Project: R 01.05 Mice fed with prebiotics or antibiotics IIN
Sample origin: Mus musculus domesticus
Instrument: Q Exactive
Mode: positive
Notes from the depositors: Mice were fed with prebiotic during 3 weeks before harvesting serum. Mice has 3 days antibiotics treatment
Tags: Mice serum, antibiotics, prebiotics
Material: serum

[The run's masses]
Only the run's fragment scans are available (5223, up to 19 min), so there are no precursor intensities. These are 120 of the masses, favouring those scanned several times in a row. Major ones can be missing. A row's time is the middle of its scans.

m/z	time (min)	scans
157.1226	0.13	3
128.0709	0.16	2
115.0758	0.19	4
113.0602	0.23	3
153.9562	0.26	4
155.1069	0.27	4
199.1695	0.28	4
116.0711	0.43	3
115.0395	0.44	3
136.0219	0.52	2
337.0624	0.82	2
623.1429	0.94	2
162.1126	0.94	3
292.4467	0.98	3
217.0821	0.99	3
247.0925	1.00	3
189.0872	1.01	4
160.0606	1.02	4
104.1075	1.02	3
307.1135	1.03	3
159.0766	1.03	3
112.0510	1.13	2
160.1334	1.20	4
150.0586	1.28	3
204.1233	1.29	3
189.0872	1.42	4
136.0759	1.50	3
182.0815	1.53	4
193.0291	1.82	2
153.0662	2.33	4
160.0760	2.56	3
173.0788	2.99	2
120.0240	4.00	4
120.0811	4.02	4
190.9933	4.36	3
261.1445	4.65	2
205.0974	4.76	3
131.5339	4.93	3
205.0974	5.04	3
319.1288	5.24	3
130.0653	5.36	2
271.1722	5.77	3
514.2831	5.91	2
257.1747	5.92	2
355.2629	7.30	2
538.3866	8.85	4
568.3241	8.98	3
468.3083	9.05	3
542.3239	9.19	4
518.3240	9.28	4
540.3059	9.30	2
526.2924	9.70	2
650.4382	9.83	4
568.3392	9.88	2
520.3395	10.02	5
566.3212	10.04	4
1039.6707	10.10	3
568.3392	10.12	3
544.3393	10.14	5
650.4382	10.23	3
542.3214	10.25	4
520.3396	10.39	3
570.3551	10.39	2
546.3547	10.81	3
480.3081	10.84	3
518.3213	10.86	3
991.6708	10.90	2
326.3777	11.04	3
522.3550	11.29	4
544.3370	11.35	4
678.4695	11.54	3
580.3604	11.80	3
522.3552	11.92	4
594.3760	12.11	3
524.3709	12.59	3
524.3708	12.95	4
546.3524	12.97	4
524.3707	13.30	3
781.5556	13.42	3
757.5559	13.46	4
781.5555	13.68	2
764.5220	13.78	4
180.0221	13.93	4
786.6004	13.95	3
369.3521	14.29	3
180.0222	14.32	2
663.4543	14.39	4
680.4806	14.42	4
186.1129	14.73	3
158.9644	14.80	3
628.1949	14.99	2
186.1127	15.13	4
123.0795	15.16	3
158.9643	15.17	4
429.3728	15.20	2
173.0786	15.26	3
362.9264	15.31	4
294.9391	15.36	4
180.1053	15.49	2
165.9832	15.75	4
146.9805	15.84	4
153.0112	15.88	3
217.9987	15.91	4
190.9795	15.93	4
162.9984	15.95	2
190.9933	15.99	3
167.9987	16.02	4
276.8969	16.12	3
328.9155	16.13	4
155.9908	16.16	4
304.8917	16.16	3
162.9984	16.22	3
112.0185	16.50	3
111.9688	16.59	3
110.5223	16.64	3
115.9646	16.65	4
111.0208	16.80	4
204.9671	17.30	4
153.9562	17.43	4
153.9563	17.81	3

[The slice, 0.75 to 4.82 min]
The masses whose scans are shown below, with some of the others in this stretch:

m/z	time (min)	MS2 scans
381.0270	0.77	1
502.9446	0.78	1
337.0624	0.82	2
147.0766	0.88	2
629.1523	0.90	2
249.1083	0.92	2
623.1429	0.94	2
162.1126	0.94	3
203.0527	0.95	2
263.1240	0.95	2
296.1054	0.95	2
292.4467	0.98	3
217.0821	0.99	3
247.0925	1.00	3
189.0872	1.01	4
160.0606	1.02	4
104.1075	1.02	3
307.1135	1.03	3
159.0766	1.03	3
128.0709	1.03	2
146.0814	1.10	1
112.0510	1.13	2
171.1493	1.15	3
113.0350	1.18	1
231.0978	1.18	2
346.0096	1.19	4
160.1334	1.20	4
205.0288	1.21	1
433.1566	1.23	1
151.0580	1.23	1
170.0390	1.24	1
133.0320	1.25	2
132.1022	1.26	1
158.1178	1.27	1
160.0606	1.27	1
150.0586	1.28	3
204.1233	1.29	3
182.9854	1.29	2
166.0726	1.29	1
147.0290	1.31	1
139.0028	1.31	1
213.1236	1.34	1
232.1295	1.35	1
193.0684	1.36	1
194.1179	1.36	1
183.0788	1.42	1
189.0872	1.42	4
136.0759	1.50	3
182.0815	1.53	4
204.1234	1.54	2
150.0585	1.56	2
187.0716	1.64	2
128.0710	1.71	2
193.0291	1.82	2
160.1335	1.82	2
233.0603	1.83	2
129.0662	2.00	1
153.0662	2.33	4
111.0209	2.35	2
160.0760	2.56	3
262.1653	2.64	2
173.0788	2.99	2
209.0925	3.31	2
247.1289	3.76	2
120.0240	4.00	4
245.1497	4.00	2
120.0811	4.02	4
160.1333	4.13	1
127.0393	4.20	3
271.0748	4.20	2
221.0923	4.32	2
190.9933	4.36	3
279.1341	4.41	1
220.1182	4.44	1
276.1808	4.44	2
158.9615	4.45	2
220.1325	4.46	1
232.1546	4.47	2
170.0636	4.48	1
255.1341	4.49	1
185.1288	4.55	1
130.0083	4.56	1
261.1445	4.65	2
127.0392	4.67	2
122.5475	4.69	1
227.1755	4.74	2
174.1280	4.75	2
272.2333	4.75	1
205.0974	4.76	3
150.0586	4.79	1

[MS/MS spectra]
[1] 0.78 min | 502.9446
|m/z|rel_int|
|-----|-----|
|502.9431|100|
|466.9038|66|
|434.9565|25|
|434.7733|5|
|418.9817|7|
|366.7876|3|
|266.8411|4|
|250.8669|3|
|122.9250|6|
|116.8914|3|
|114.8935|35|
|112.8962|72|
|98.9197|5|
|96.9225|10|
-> Likely inorganic or metal-containing ion. Confidence 0.80.

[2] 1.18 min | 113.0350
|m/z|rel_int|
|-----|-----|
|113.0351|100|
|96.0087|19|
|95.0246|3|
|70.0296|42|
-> [M+H]+ of C4H4N2O2, probably Uracil, O=c1cc[nH]c(=O)[nH]1. Confidence 0.79. Likely class: Diazines.
Peaks:
  70.0296 = C3H4NO+ (HNCO lost)
  95.0246 = C4H3N2O+ (H2O lost)
  96.0087 = C4H2NO2+ (NH3 lost)
  113.0351 = C4H5N2O2+ (precursor)
Possible structures for C4H4N2O2 [M+H]+ (probability):
  Uracil, O=c1cc[nH]c(=O)[nH]1, p=0.79
  not listed, p=0.21

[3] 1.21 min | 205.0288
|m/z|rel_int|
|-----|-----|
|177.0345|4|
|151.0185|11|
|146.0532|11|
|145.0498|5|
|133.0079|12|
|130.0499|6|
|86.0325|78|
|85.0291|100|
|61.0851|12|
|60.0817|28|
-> Unknown.

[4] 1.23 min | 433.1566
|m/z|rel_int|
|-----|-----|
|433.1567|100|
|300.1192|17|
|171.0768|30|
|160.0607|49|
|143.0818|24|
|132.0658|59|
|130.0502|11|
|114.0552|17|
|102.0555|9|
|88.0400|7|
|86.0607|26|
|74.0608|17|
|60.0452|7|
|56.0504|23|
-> Ion formula probably C16H25N4O10+. Confidence 0.57.
Peaks:
  56.0504 = C3H6N+
  60.0452 = C2H6NO+
  74.0608 = C3H8NO+
  86.0607 = C4H8NO+
  88.0400 = C3H6NO2+
  102.0555 = C4H8NO2+
  114.0552 = C5H8NO2+
  130.0502 = C5H8NO3+
  132.0658 = C5H10NO3+
  143.0818 = C6H11N2O2+
  160.0607 = C6H10NO4+
  171.0768 = C7H11N2O3+
  300.1192 = C12H18N3O6+
  433.1567 = C16H25N4O10+ (precursor)

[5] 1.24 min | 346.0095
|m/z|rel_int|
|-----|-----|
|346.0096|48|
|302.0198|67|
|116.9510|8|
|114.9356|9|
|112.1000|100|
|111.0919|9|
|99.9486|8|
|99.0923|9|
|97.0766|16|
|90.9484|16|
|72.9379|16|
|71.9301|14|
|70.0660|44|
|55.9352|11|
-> Reads as iron adduct ion (FeC10H14N2O8+). Confidence 0.67.

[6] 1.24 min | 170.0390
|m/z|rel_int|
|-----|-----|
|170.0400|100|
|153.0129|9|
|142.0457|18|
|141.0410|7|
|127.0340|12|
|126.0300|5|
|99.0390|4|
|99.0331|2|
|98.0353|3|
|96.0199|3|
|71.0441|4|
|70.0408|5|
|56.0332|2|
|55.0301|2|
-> The ion is C5H5N4O3+. The selected precursor is its M+1 isotope peak.

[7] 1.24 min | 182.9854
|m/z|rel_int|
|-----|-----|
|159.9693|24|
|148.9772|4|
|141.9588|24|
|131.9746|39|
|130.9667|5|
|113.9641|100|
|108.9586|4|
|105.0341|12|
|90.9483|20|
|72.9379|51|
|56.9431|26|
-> Likely inorganic or metal-containing ion. Confidence 0.80.

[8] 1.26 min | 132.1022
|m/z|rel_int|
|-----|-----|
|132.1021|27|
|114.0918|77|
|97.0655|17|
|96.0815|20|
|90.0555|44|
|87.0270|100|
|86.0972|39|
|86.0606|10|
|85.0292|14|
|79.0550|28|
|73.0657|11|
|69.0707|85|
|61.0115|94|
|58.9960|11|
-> Ion C6H14NO2+, likely [M+H]+ of C6H13NO2; structure open. Confidence 0.75.
Peaks:
  69.0707 = C5H9+ (CH5NO2 lost)
  73.0657 = C4H9O+ (C2H5NO lost)
  79.0550 = C6H7+ (2 H2O + NH3 lost)
  86.0606 = C4H8NO+ (C2H6O lost)
  86.0972 = C5H12N+ (CH2O2 lost)
  90.0555 = C3H8NO2+ (C3H6 lost)
  96.0815 = C6H10N+ (2 H2O lost)
  97.0655 = C6H9O+ (H2O + NH3 lost)
  114.0918 = C6H12NO+ (H2O lost)
  132.1021 = C6H14NO2+ (precursor)
Possible structures for C6H13NO2 [M+H]+ (probability):
  Aminocaproic acid, NCCCCCC(=O)O, p=0.10
  4-amino-2-hydroxyhexan-3-one, CCC(N)C(=O)C(C)O, p=0.03
  not listed, p=0.87

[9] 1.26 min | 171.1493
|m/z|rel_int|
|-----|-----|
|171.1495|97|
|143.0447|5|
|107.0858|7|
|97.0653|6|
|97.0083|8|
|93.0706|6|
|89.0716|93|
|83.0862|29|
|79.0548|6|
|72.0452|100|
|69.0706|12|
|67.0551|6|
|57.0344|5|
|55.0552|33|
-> Ion C9H19N2O+, likely [M+H]+ of C9H18N2O; structure open. Confidence 0.89.
Peaks:
  55.0552 = C4H7+
  57.0344 = C3H5O+
  67.0551 = C5H7+
  69.0706 = C5H9+
  72.0452 = C3H6NO+ (C6H13N lost)
  79.0548 = C6H7+
  83.0862 = C6H11+ (C3H8N2O lost)
  89.0716 = C3H9N2O+ (C6H10 lost)
  93.0706 = C7H9+
  97.0653 = C6H9O+ (C3H10N2 lost)
  107.0858 = C8H11+
  171.1495 = C9H19N2O+ (precursor)
Possible structures for C9H18N2O [M+H]+ (probability):
  3-Cyclohexyl-1,1-dimethylurea, CN(C)C(=O)NC1CCCCC1, p=0.37
  not listed, p=0.63

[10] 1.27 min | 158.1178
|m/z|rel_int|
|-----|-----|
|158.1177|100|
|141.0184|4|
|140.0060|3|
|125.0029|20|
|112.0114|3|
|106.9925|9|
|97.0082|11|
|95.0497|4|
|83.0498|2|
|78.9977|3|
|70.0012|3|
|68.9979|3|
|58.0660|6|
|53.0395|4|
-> Ion formula probably C8H16NO2+. A better scan would help confirm this.

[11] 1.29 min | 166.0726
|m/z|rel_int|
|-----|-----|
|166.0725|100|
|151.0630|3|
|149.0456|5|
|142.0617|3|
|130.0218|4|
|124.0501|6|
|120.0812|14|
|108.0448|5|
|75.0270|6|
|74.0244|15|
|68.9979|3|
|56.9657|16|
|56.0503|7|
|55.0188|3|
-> Ion C6H8N5O+, likely [M+H]+ of C6H7N5O; structure open.

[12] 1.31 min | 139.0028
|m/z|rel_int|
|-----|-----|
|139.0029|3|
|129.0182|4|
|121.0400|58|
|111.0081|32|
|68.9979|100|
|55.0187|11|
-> Ion formula probably C6H3O4+. Possibly formed in the source. Confidence 0.74.
Peaks:
  55.0187 = C3H3O+ (C3O3 lost)
  68.9979 = C3HO2+ (C3H2O2 lost)
  111.0081 = C5H3O3+ (CO lost)
  139.0029 = C6H3O4+ (precursor)

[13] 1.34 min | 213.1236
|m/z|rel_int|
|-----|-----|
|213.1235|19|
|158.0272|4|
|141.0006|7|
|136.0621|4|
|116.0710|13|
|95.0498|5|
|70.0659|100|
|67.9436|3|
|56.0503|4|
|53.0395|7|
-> Tentatively Pro-Pro, O=C(O)C1CCCN1C(=O)C1CCCN1 or a related isomer (C10H16N2O3, [M+H]+). Confidence 0.58.
Peaks:
  53.0395 = C4H5+
  56.0503 = C3H6N+
  70.0659 = C4H8N+
  95.0498 = C6H7O+
  116.0710 = C5H10NO2+ (C5H7NO lost)
  213.1235 = C10H17N2O3+ (precursor)

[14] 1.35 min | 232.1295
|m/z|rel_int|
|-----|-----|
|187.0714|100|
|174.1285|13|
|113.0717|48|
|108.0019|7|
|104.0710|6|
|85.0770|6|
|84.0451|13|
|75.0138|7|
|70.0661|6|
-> Ion formula probably C9H18N3O4+. Confidence 0.61.
Peaks:
  70.0661 = C4H8N+
  84.0451 = C4H6NO+
  85.0770 = C4H9N2+
  104.0710 = C4H10NO2+
  113.0717 = C5H9N2O+
  187.0714 = C7H11N2O4+ (C2H7N lost)

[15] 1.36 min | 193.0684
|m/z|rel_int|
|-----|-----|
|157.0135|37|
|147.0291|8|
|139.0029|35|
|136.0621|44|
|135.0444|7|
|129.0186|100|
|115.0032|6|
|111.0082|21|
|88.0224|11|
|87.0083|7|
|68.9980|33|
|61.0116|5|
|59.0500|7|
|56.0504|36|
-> Unassigned.

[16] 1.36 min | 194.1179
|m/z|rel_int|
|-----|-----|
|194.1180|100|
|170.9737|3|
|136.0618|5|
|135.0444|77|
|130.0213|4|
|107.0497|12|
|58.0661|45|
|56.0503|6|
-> [M]+ of C11H16NO2; best candidate, uncertain: (4-carboxyphenyl)methyl-trimethylazanium, C[N+](C)(C)Cc1ccc(C(=O)O)cc1. Confidence 0.56.
Peaks:
  56.0503 = C3H6N+
  58.0661 = C3H8N+
  107.0497 = C7H7O+ (C4H9NO lost)
  135.0444 = C8H7O2+ (C3H9N lost)
  194.1180 = C11H16NO2+ (precursor)
Possible structures for C11H16NO2 [M]+ (probability):
  (4-carboxyphenyl)methyl-trimethylazanium, C[N+](C)(C)Cc1ccc(C(=O)O)cc1, p=0.56
  (3-carboxyphenyl)methyl-trimethylazanium, C[N+](C)(C)Cc1cccc(C(=O)O)c1, p=0.06
  not listed, p=0.38

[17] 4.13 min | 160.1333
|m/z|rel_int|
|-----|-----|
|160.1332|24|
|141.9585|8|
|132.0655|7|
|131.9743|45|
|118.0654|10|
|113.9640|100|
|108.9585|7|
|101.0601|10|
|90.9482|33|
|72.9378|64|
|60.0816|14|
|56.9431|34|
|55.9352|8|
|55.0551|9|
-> Ion formula probably C8H18NO2+. Much of the strong signal is not assigned to this ion.

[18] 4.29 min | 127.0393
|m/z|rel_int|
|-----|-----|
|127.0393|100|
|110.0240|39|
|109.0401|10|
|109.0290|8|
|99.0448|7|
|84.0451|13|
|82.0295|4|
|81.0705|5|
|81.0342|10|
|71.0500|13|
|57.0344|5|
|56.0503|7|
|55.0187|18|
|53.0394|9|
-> The ion is C6H7O3+.

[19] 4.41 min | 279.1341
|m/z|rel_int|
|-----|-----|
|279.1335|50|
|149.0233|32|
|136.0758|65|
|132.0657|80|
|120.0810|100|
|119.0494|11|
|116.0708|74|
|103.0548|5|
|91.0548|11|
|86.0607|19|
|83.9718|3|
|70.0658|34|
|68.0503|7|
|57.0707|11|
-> [M+H]+ of C14H18N2O4; probably tyrosyl-proline, NC(Cc1ccc(O)cc1)C(=O)N1CCCC1C(=O)O or a near isomer. Confidence 0.72.
Peaks:
  57.0707 = C4H9+
  68.0503 = C4H6N+
  70.0658 = C4H8N+
  86.0607 = C4H8NO+
  91.0548 = C7H7+
  103.0548 = C8H7+
  116.0708 = C5H10NO2+
  119.0494 = C8H7O+
  120.0810 = C8H10N+
  132.0657 = C5H10NO3+
  136.0758 = C8H10NO+
  149.0233 = C8H5O3+
  279.1335 = C14H19N2O4+ (precursor)
Possible structures for C14H18N2O4 [M+H]+ (probability):
  tyrosyl-proline, NC(Cc1ccc(O)cc1)C(=O)N1CCCC1C(=O)O, p=0.33
  NC(Cc1ccccc1)C(=O)N1CC(O)CC1C(=O)O, p=0.12
  not listed, p=0.55

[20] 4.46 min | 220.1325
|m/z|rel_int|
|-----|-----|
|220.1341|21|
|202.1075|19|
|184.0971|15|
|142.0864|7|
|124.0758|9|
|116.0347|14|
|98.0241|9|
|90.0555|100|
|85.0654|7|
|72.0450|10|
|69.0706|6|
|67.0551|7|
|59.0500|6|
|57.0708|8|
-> Formula candidates: C13H18NO2+ 0.36.

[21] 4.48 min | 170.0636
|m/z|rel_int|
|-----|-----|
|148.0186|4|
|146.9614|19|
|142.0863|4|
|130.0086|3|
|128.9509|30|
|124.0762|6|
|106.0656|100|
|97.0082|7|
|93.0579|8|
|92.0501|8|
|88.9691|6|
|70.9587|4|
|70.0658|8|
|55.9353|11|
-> Ion C8H12NOS+, likely [M+H]+ of C8H11NOS; structure open. Confidence 0.71.
Peaks:
  70.0658 = C4H8N+ (C4H4OS lost)
  92.0501 = C6H6N+ (C2H6OS lost)
  106.0656 = C7H8N+ (CH4OS lost)
  124.0762 = C7H10NO+ (CH2S lost)
Possible structures for C8H11NOS [M+H]+ (probability):
  ristianol, OCCSCc1ccncc1, p=0.22
  not listed, p=0.78

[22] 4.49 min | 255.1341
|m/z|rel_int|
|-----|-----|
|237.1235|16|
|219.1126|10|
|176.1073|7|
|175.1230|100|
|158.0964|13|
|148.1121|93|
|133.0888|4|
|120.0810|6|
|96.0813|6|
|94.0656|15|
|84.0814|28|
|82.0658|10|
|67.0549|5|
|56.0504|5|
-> [M+H]+ of C12H18N2O4, probably pyrraline, NC(CCCCn1c(C=O)ccc1CO)C(=O)O. Confidence 0.70.
Peaks:
  56.0504 = C3H6N+
  67.0549 = C5H7+
  82.0658 = C5H8N+
  84.0814 = C5H10N+
  94.0656 = C6H8N+
  96.0813 = C6H10N+
  120.0810 = C8H10N+
  148.1121 = C10H14N+
  158.0964 = C11H12N+
  175.1230 = C11H15N2+ (CH4O4 lost)
  176.1073 = C11H14NO+ (CH5NO3 lost)
  237.1235 = C12H17N2O3+ (H2O lost)
Possible structures for C12H18N2O4 [M+H]+ (probability):
  pyrraline, NC(CCCCn1c(C=O)ccc1CO)C(=O)O, p=0.70
  NC(CCCCc1cc(CO)[nH]c1C=O)C(=O)O, p=0.04
  not listed, p=0.26

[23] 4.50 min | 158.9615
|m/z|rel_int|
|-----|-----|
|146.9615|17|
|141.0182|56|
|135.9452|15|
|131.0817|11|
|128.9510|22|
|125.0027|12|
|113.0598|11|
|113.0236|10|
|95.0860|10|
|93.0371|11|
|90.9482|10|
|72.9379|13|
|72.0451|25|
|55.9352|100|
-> Likely salt cluster ion. Confidence 0.97.

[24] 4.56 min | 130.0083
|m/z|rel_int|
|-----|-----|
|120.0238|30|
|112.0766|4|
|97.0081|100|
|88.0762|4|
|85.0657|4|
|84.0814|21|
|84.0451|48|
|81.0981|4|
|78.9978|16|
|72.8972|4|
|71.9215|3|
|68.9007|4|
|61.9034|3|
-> Reads as aluminium adduct ion (AlC3H5NO3+). Confidence 0.52.

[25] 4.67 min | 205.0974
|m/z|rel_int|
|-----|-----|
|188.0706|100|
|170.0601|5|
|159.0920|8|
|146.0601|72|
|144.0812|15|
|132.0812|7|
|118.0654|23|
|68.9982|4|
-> Tryptophan, C11H12N2O2, [M+H]+, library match (level 2). SMILES c1[nH]c2ccccc2c1CC(N)C(=O)O Could also be O=C(O)CNCc1c[nH]c2ccccc12.
Peaks:
  118.0654 = C8H8N+ (C3H5NO2 lost)
  132.0812 = C9H10N+ (C2H3NO2 lost)
  144.0812 = C10H10N+ (CH3NO2 lost)
  146.0601 = C9H8NO+ (C2H5NO lost)
  159.0920 = C10H11N2+ (CH2O2 lost)
  170.0601 = C11H8NO+ (H2O + NH3 lost)
  188.0706 = C11H10NO2+ (NH3 lost)

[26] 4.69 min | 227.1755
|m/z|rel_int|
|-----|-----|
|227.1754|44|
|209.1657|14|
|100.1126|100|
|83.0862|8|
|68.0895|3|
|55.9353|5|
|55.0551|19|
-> The ion is C12H23N2O2+. Confidence 1.00.
Peaks:
  55.0551 = C4H7+
  83.0862 = C6H11+
  100.1126 = C6H14N+
  209.1657 = C12H21N2O+ (H2O lost)
  227.1754 = C12H23N2O2+ (precursor)

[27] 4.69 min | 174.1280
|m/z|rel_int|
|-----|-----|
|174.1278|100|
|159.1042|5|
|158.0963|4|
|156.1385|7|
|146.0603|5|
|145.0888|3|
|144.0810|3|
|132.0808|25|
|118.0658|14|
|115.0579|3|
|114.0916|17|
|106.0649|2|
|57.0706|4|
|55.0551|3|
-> The ion is C12H16N+. Confidence 1.00.
Peaks:
  55.0551 = C4H7+
  57.0706 = C4H9+
  106.0649 = C7H8N+ (C5H8 lost)
  118.0658 = C8H8N+ (C4H8 lost)
  132.0808 = C9H10N+ (C3H6 lost)
  144.0810 = C10H10N+ (C2H6 lost)
  145.0888 = C10H11N+•
  158.0963 = C11H12N+ (CH4 lost)
  159.1042 = C11H13N+•
  174.1278 = C12H16N+ (precursor)
Possible structures for C12H15N [M+H]+ (probability):
  2,2,4-Trimethyl-1,2-dihydroquinoline, CC1=CC(C)(C)Nc2ccccc21, p=0.40
  not listed, p=0.60

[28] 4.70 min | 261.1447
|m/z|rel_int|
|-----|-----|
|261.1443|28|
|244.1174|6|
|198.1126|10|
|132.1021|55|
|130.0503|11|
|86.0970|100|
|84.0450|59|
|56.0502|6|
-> Level 2: gamma-Glutamylleucine | C11H20N2O5 | [M+H]+ | CC(C)CC(N=C(O)CCC(N)C(=O)O)C(=O)O A positional isomer or stereoisomer could give the same spectrum.
Peaks:
  56.0502 = C3H6N+
  84.0450 = C4H6NO+
  86.0970 = C5H12N+
  130.0503 = C5H8NO3+
  132.1021 = C6H14NO2+
  198.1126 = C10H16NO3+ (CH5NO2 lost)
  261.1443 = C11H21N2O5+ (precursor)

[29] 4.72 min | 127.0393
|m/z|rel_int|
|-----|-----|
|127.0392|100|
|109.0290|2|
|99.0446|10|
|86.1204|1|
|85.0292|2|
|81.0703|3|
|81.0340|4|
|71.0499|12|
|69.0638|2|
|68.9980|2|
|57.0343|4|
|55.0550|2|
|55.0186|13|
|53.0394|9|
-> The ion is C6H7O3+. Confidence 1.00. Likely class: Pyrans.
Peaks:
  53.0394 = C4H5+ (C2H2O3 lost)
  55.0186 = C3H3O+ (C3H4O2 lost)
  55.0550 = C4H7+ (C2O3 lost)
  57.0343 = C3H5O+ (C3H2O2 lost)
  68.9980 = C3HO2+ (C3H6O lost)
  71.0499 = C4H7O+ (C2O2 lost)
  81.0340 = C5H5O+ (CH2O2 lost)
  85.0292 = C4H5O2+ (C2H2O lost)
  99.0446 = C5H7O2+ (CO lost)
  109.0290 = C6H5O2+ (H2O lost)
  127.0392 = C6H7O3+ (precursor)

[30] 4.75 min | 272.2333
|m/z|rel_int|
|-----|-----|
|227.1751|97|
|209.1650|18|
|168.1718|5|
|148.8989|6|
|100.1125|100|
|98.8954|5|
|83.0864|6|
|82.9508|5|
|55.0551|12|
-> Not annotated.

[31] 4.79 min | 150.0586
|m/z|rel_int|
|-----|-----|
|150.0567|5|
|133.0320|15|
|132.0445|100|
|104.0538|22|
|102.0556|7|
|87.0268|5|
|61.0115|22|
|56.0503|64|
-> The ion is C5H12NO2S+. Possibly formed in the source. Confidence 1.00.
Peaks:
  56.0503 = C3H6N+ (C2H6O2S lost)
  61.0115 = C2H5S+ (C3H7NO2 lost)
  87.0268 = C4H7S+ (CH5NO2 lost)
  102.0556 = C4H8NO2+ (CH4S lost)
  104.0538 = C4H10NS+ (CH2O2 lost)
  133.0320 = C5H9O2S+ (NH3 lost)

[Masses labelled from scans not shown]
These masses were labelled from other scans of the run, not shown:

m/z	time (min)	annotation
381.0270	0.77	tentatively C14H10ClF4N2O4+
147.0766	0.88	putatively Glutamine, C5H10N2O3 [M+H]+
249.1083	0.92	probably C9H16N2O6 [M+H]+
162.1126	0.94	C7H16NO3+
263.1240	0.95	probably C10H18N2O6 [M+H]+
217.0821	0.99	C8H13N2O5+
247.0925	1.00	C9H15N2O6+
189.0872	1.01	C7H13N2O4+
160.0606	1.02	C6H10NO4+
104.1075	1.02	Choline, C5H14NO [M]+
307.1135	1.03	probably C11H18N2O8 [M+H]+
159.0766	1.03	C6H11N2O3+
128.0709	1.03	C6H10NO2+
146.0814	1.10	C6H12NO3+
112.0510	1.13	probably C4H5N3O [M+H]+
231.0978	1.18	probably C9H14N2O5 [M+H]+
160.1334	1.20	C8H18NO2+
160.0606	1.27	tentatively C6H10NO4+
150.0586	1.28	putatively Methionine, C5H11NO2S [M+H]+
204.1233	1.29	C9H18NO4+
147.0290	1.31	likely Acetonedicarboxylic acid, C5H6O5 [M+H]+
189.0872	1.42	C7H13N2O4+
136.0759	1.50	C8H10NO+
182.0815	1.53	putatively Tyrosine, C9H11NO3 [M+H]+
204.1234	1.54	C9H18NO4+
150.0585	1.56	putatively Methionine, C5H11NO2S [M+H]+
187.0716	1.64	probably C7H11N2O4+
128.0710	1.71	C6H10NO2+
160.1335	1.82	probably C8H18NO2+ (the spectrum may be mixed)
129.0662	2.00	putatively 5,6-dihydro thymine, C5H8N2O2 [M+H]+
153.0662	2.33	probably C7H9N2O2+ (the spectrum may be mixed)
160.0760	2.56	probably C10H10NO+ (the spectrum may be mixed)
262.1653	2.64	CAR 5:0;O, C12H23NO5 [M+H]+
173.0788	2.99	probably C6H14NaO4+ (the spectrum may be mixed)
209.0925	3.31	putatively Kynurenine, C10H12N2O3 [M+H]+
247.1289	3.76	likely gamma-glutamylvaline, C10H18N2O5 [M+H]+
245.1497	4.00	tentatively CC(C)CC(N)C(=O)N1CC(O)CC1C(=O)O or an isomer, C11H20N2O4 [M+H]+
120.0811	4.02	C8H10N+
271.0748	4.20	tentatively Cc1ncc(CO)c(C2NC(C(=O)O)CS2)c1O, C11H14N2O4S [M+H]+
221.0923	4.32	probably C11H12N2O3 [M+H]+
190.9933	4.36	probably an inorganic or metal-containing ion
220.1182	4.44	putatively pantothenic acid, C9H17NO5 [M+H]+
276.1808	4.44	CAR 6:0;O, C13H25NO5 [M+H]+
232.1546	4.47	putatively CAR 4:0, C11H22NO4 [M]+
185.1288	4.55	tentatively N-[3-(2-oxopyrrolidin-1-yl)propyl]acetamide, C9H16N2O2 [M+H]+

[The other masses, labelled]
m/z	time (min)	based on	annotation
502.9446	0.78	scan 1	probably an inorganic or metal-containing ion
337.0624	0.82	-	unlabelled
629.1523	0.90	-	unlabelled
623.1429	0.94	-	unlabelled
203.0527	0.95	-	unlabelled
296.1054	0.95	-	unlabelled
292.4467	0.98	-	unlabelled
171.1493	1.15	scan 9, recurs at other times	probably C9H18N2O [M+H]+ (perhaps background, or a peak's tail)
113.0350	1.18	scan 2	likely Uracil, C4H4N2O2 [M+H]+
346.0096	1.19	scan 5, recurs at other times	probably an iron adduct ion (perhaps background, or a peak's tail)
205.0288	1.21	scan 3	unlabelled
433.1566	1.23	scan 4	tentatively C16H25N4O10+
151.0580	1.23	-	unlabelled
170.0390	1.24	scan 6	perhaps an isotope peak of C5H5N4O3+
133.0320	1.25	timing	probably [M+H-NH3]+ of the molecule that gives 150.0586 (putatively Methionine)
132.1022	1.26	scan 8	probably C6H13NO2 [M+H]+
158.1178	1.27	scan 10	tentatively C8H16NO2+
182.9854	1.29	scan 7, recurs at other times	probably an inorganic or metal-containing ion (perhaps background, or a peak's tail)
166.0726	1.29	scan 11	probably C6H7N5O [M+H]+
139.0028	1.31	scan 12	tentatively C6H3O4+
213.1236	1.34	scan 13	tentatively Pro-Pro or an isomer, C10H16N2O3 [M+H]+
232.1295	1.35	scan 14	tentatively C9H18N3O4+
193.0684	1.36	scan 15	unlabelled
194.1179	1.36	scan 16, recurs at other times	tentatively (4-carboxyphenyl)methyl-trimethylazanium, C11H16NO2 [M]+, usually a lab contaminant (perhaps background, or a peak's tail)
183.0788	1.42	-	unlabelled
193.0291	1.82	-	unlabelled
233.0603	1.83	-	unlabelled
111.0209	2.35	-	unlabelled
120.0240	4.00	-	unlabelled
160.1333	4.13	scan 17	tentatively C8H18NO2+ (the spectrum may be mixed)
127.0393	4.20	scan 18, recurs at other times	probably C6H7O3+ (perhaps background, or a peak's tail)
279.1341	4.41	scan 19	likely tyrosyl-proline or an isomer, C14H18N2O4 [M+H]+
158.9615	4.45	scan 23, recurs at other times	probably a salt cluster ion (perhaps background, or a peak's tail)
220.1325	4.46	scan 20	unlabelled
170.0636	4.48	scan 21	probably C8H11NOS [M+H]+
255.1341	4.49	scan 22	likely pyrraline, C12H18N2O4 [M+H]+
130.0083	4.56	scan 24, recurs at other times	probably an aluminium adduct ion (perhaps background, or a peak's tail)
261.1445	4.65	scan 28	putatively gamma-Glutamylleucine or an isomer, C11H20N2O5 [M+H]+
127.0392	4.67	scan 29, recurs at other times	C6H7O3+ (perhaps background, or a peak's tail)
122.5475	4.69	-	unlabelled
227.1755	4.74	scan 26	C12H23N2O2+
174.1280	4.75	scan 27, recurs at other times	C12H16N+ (perhaps background, or a peak's tail)
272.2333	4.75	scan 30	unlabelled
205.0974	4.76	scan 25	putatively Tryptophan or an isomer, C11H12N2O2 [M+H]+
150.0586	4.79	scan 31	C5H12NO2S+

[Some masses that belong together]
- At 1.28 min, 2 masses probably come from one molecule, putatively Methionine (C5H11NO2S): 150.0586 [M+H]+ and 133.0320 [M+H-NH3]+.